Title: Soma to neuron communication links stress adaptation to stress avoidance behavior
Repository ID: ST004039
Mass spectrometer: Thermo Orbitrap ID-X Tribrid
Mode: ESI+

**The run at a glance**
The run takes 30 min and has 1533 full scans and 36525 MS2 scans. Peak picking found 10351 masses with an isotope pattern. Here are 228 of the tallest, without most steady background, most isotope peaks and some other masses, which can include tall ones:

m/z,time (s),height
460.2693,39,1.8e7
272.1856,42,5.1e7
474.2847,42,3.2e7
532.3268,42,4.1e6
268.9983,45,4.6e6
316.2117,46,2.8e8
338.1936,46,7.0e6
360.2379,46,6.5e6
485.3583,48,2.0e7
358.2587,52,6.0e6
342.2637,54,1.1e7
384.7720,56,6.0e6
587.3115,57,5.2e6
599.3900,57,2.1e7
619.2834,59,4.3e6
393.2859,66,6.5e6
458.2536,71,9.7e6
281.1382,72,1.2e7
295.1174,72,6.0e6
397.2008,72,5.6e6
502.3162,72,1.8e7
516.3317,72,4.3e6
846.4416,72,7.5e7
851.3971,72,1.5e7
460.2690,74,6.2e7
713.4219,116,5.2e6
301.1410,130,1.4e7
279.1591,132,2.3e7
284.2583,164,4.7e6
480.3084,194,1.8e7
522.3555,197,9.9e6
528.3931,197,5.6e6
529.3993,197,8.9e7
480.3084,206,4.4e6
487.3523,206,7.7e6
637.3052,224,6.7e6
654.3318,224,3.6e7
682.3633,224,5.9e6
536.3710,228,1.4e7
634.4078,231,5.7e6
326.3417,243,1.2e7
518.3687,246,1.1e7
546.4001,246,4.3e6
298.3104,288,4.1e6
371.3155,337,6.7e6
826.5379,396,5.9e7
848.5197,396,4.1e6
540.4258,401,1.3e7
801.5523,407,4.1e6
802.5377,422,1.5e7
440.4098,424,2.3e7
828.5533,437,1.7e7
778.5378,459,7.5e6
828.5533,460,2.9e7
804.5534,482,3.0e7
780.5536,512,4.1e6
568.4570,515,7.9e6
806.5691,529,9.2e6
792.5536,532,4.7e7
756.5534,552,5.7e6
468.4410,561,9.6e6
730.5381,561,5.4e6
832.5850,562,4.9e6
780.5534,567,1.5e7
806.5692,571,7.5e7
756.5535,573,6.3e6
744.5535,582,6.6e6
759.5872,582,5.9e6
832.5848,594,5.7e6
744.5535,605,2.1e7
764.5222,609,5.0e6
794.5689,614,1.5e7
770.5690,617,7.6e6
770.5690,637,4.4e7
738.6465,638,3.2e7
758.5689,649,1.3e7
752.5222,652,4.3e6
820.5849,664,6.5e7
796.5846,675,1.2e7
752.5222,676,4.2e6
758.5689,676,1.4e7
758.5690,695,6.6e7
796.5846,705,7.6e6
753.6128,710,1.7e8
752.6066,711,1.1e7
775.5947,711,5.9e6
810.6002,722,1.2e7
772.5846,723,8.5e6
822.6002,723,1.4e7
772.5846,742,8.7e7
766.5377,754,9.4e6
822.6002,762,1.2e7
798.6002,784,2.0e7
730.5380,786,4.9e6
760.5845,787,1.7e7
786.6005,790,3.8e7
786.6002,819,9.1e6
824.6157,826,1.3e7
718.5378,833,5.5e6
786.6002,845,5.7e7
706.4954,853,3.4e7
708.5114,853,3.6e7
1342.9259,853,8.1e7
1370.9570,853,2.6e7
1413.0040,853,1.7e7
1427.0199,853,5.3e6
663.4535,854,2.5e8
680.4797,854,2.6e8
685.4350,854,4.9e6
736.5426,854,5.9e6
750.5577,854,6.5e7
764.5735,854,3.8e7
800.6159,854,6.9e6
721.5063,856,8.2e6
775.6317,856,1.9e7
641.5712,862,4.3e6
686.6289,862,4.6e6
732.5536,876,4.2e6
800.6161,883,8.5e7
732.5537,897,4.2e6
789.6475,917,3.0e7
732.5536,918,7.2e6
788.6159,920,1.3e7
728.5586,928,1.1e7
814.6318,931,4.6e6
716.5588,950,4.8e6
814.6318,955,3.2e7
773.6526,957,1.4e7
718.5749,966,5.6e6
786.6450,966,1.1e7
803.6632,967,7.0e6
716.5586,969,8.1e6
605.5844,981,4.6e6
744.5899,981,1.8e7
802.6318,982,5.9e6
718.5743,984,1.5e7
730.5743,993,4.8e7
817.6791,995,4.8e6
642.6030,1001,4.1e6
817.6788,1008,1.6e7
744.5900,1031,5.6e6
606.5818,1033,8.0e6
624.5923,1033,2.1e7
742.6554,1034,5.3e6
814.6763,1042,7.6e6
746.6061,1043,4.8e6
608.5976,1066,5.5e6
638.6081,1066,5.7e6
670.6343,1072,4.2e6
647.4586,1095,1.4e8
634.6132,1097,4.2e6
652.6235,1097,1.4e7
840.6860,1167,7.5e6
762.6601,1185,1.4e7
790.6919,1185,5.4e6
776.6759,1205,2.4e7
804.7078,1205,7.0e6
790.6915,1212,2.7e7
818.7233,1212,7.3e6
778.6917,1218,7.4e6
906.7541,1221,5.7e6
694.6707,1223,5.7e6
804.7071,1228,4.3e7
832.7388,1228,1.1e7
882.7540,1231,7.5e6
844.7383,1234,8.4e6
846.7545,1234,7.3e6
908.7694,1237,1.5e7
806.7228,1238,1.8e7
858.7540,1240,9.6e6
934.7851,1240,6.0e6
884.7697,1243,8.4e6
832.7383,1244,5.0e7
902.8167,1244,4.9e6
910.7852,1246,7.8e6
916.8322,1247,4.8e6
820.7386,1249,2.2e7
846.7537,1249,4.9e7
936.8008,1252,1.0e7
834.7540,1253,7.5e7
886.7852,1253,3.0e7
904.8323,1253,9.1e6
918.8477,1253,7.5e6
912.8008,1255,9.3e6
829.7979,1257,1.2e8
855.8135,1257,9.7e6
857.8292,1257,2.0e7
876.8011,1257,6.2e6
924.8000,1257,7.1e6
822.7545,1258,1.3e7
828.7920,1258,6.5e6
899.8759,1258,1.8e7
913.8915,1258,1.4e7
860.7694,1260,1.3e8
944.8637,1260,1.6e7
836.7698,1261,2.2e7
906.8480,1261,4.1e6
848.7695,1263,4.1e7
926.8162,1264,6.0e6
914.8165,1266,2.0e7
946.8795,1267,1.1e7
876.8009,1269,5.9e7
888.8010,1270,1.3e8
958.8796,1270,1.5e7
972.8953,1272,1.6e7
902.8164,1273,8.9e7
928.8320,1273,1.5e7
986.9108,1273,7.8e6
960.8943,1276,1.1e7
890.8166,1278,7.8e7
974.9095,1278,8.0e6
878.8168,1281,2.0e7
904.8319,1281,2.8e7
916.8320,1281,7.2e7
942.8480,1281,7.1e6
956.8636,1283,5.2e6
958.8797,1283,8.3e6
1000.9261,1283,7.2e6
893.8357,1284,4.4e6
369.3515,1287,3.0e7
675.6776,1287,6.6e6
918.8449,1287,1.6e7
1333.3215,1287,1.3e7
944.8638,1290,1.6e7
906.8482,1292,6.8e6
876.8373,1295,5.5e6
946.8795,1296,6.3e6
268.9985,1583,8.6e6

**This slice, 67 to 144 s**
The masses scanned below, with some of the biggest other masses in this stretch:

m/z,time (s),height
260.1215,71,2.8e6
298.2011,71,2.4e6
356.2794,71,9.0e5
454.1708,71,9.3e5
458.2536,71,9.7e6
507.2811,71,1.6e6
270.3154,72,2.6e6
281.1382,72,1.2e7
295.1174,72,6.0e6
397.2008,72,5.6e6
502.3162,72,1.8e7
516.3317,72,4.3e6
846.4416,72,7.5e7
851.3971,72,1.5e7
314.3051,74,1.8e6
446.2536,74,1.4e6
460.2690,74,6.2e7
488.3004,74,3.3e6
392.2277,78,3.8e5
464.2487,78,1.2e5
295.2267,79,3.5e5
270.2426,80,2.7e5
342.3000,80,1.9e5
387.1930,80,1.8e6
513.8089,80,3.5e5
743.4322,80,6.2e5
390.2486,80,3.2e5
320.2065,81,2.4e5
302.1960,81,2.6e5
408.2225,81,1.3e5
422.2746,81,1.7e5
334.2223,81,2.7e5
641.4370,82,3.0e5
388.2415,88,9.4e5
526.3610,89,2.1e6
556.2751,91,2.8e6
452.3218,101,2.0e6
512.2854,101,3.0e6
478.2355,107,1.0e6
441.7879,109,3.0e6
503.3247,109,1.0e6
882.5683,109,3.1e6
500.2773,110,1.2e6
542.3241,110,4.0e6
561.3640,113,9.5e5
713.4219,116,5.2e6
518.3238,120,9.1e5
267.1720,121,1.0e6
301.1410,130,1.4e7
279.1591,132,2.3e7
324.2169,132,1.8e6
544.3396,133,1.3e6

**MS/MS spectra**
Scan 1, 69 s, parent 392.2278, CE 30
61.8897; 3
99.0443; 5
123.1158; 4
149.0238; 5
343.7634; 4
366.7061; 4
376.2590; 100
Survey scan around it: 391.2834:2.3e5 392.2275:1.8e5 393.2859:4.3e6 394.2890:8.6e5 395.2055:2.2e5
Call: Best ion formula, uncertain: C18H34NO8+. This scan alone may not settle the call. Much of the strong signal is not assigned to this ion.

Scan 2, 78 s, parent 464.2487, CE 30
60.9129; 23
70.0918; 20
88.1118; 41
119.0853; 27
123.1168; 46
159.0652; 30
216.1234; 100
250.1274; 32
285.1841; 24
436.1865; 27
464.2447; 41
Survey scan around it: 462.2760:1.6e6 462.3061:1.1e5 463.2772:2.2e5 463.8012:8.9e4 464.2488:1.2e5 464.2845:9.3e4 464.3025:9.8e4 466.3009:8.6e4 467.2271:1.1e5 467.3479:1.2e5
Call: Ranked ion formulas (unconfirmed): C21H38NO10+ 0.82. Under C21H38NO10+: fragment formulas: 285.1841 C19H25O2+, 250.1274 C10H20NO6+, 216.1234 C10H18NO4+, 159.0652 C7H11O4+, 123.1168 C9H15+, 119.0853 C9H11+. The spectrum may be mixed.

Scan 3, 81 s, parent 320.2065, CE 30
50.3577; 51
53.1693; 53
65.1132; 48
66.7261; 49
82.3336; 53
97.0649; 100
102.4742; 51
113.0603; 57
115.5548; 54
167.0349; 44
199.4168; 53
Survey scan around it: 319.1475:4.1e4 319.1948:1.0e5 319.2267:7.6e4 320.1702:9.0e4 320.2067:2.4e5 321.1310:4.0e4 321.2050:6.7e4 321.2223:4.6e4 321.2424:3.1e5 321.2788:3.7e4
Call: Best ion formula, uncertain: C15H30NO6+. Much of the strong signal is not assigned to this ion.

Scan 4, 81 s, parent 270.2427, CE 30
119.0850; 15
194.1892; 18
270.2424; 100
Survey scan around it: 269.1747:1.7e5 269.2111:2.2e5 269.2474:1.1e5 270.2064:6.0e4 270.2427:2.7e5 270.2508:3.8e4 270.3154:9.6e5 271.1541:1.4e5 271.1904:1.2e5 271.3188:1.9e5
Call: Composition C16H32NO2+; not identified further. Confidence 0.98.
Peak formulas, by exact mass: 270.2424 = C16H32NO2+ (precursor); 194.1892 = C13H24N+ loss of C3H8O2; 119.0850 = C9H11+

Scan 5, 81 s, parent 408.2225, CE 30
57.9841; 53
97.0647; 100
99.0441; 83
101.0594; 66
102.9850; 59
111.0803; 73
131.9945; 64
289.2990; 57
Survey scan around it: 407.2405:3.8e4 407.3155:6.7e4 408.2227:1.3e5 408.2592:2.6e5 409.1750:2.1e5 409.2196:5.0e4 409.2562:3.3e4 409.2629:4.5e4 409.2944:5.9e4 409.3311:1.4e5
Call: Best ion formula, uncertain: C18H34NO9+. This ion alone may not settle the call. Confidence 0.70. The spectrum may be mixed.
Peak formulas, by exact mass: 111.0803 = C7H11O+; 101.0594 = C5H9O2+; 99.0441 = C5H7O2+; 97.0647 = C6H9O+

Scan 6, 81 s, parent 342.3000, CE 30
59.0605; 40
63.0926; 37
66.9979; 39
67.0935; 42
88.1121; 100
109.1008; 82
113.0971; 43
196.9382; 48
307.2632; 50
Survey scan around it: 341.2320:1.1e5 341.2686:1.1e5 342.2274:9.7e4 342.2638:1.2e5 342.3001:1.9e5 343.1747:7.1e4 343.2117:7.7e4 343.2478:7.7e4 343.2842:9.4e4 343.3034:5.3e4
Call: Best ion formula, uncertain: C20H40NO3+. The spectrum may be mixed.

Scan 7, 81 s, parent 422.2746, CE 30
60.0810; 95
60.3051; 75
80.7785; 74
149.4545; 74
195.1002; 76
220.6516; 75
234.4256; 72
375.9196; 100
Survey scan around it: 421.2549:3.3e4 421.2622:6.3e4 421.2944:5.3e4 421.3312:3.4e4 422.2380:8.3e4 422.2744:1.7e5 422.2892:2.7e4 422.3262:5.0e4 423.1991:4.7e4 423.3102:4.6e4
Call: Best ion formula, uncertain: C20H40NO8+. This ion alone may not settle the call. Much of the strong signal is not assigned to this ion. The spectrum may be mixed.

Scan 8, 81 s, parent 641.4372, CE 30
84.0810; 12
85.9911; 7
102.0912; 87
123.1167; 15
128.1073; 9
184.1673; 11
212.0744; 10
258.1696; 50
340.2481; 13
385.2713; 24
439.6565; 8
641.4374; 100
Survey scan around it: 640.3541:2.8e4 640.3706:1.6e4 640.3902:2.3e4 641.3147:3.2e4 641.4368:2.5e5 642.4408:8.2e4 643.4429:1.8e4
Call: Fragments with one fitting formula: 123.1167 C9H15+, 102.0912 C5H12NO+, 84.0810 C5H10N+.

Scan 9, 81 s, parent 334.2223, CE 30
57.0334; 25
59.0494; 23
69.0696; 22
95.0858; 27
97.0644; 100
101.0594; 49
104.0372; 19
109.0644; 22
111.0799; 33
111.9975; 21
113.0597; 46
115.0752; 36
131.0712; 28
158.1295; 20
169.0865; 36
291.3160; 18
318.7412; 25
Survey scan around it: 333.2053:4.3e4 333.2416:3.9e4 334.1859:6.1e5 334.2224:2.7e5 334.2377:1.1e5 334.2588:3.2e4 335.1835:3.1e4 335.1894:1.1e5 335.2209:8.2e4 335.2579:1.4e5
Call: Ion C16H32NO6+, likely [M+NH4]+ of C16H28O6; structure open. Confidence 0.72. The spectrum may be mixed.
Peak formulas, by exact mass: 169.0865 = C9H13O3+; 115.0752 = C6H11O2+; 113.0597 = C6H9O2+; 111.0799 = C7H11O+; 109.0644 = C7H9O+; 101.0594 = C5H9O2+; 97.0644 = C6H9O+; 95.0858 = C7H11+; 69.0696 = C5H9+; 59.0494 = C3H7O+; 57.0334 = C3H5O+

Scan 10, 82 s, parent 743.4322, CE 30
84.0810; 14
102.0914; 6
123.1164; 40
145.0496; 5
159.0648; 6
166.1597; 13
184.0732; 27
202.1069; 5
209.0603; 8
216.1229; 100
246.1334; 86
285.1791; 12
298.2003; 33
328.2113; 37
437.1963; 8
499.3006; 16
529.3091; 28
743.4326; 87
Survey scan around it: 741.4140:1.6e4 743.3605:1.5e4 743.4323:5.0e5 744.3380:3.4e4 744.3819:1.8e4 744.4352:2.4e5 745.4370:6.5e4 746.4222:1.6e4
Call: Fragments with one fitting formula: 159.0648 C7H11O4+, 145.0496 C6H9O4+, 123.1164 C9H15+, 102.0914 C5H12NO+, 84.0810 C5H10N+.

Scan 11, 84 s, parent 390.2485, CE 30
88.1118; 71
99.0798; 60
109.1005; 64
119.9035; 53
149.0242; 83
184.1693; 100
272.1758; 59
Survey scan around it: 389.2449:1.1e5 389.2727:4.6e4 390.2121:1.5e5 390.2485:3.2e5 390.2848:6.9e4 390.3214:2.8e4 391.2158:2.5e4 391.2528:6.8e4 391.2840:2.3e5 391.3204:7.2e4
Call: Best ion formula, uncertain: C19H36NO7+. This ion alone may not settle the call. Confidence 0.71.
Peak formulas, by exact mass: 272.1758 = C18H24O2+•; 184.1693 = C11H22NO+; 109.1005 = C8H13+; 99.0798 = C6H11O+; 88.1118 = C5H14N+

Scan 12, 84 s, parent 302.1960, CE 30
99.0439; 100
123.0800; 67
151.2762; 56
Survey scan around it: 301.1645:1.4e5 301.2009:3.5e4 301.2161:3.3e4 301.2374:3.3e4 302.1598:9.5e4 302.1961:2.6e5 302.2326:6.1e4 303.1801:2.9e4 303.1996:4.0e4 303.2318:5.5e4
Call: Composition C15H28NO5+; not identified further. This scan alone may not settle the call. Confidence 0.92.
Peak formulas, by exact mass: 123.0800 = C8H11O+; 99.0439 = C5H7O2+

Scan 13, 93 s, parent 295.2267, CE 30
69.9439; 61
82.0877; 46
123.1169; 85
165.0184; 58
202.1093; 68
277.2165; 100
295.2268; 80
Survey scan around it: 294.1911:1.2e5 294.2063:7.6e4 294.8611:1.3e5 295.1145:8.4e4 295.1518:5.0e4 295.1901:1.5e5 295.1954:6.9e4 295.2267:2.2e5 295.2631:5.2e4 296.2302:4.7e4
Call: Composition C18H31O3+; not identified further. The spectrum may be mixed.

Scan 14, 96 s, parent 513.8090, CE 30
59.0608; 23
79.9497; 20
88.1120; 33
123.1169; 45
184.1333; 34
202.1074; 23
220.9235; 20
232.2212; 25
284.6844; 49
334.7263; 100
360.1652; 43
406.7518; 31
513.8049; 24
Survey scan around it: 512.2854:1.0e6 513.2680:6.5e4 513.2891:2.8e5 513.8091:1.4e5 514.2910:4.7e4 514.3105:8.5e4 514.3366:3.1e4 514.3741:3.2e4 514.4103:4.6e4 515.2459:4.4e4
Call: Fragments with one fitting formula: 123.1169 C9H15+, 88.1120 C5H14N+. The spectrum may be mixed.

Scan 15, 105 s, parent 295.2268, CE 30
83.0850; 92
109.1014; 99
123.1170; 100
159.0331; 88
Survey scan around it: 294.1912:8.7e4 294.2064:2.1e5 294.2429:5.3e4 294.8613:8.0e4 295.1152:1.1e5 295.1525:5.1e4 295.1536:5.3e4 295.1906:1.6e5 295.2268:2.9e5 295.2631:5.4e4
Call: Best ion formula, uncertain: C18H31O3+. Confidence 0.54. The spectrum may be mixed.
Peak formulas, by exact mass: 123.1170 = C9H15+; 109.1014 = C8H13+; 83.0850 = C6H11+

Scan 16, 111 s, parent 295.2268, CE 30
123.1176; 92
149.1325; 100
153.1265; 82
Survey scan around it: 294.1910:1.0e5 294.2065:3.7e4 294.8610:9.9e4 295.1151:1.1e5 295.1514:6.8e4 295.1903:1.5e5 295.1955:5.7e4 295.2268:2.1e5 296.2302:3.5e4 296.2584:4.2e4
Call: Composition C18H31O3+; not identified further. Confidence 0.96.
Peak formulas, by exact mass: 153.1265 = C10H17O+; 149.1325 = C11H17+; 123.1176 = C9H15+

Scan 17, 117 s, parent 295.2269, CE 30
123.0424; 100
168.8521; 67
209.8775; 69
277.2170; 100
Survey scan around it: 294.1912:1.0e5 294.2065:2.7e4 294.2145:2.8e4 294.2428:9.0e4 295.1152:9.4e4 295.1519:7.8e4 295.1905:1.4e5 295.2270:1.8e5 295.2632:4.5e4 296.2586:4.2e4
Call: Composition C18H31O3+; not identified further. This scan alone may not settle the call. The spectrum may be mixed.

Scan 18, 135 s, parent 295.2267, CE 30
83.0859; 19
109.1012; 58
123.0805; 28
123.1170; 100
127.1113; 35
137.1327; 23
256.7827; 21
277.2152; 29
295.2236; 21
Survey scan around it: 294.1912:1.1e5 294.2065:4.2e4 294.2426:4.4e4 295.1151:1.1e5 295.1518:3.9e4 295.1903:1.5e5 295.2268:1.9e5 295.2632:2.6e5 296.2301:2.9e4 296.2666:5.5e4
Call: Composition C18H31O3+; not identified further. Confidence 0.99.
Peak formulas, by exact mass: 295.2236 = C18H31O3+ (precursor); 277.2152 = C18H29O2+ loss of H2O; 137.1327 = C10H17+; 127.1113 = C8H15O+; 123.1170 = C9H15+; 123.0805 = C8H11O+; 109.1012 = C8H13+; 83.0859 = C6H11+

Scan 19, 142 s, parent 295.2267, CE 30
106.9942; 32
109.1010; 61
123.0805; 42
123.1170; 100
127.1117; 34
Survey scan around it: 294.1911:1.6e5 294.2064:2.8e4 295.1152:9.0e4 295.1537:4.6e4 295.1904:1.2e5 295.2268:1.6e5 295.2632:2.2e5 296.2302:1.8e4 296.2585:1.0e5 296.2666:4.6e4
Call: Composition C18H31O3+; not identified further. Confidence 0.90.
Peak formulas, by exact mass: 127.1117 = C8H15O+; 123.1170 = C9H15+; 123.0805 = C8H11O+; 109.1010 = C8H13+

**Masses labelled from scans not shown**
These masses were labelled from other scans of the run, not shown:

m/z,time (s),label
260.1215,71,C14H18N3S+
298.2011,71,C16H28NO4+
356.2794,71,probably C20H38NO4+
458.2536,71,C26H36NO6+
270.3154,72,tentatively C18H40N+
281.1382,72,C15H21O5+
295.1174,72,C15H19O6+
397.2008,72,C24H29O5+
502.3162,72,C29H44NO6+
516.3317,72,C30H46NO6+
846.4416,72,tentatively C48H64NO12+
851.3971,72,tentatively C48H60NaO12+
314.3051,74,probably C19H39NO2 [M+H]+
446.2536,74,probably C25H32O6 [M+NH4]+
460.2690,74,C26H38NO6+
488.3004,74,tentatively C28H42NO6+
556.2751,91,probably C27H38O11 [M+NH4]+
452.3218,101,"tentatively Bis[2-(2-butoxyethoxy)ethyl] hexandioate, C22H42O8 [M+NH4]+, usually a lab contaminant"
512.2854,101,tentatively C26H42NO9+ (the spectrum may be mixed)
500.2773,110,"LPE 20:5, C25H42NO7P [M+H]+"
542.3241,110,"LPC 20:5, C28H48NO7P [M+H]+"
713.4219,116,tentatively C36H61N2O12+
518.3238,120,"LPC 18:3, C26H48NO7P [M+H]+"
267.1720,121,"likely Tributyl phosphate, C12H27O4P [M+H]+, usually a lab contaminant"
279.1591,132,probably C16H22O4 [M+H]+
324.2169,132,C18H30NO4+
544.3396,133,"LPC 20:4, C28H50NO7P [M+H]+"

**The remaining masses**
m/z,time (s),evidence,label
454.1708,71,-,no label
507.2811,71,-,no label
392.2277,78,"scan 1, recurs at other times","tentatively C18H34NO8+ (the spectrum may be mixed) (perhaps background, or a peak's tail)"
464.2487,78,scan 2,no label
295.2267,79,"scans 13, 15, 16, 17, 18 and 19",probably C18H31O3+ (the spectrum may be mixed)
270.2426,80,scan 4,C16H32NO2+
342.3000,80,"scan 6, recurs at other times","tentatively C20H40NO3+ (the spectrum may be mixed) (perhaps background, or a peak's tail)"
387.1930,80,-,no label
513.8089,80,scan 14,no label
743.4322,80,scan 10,no label
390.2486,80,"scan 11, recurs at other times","tentatively C19H36NO7+ (perhaps background, or a peak's tail)"
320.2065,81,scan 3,tentatively C15H30NO6+ (the spectrum may be mixed)
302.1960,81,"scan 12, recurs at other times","probably C15H28NO5+ (perhaps background, or a peak's tail)"
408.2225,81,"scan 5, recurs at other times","tentatively C18H34NO9+ (the spectrum may be mixed) (perhaps background, or a peak's tail)"
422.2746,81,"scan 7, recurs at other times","tentatively C20H40NO8+ (the spectrum may be mixed) (perhaps background, or a peak's tail)"
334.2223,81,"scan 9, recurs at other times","probably C16H28O6 [M+NH4]+ (the spectrum may be mixed) (perhaps background, or a peak's tail)"
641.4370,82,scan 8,no label
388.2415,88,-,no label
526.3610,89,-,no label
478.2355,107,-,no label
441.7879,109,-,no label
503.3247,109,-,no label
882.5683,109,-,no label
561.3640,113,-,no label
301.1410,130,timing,probably [M+Na]+ of the molecule that gives 279.1591 (C16H22O4)

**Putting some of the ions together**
- At 132 s, 2 masses probably come from one molecule, C16H22O4: 279.1591 [M+H]+ and 301.1410 [M+Na]+.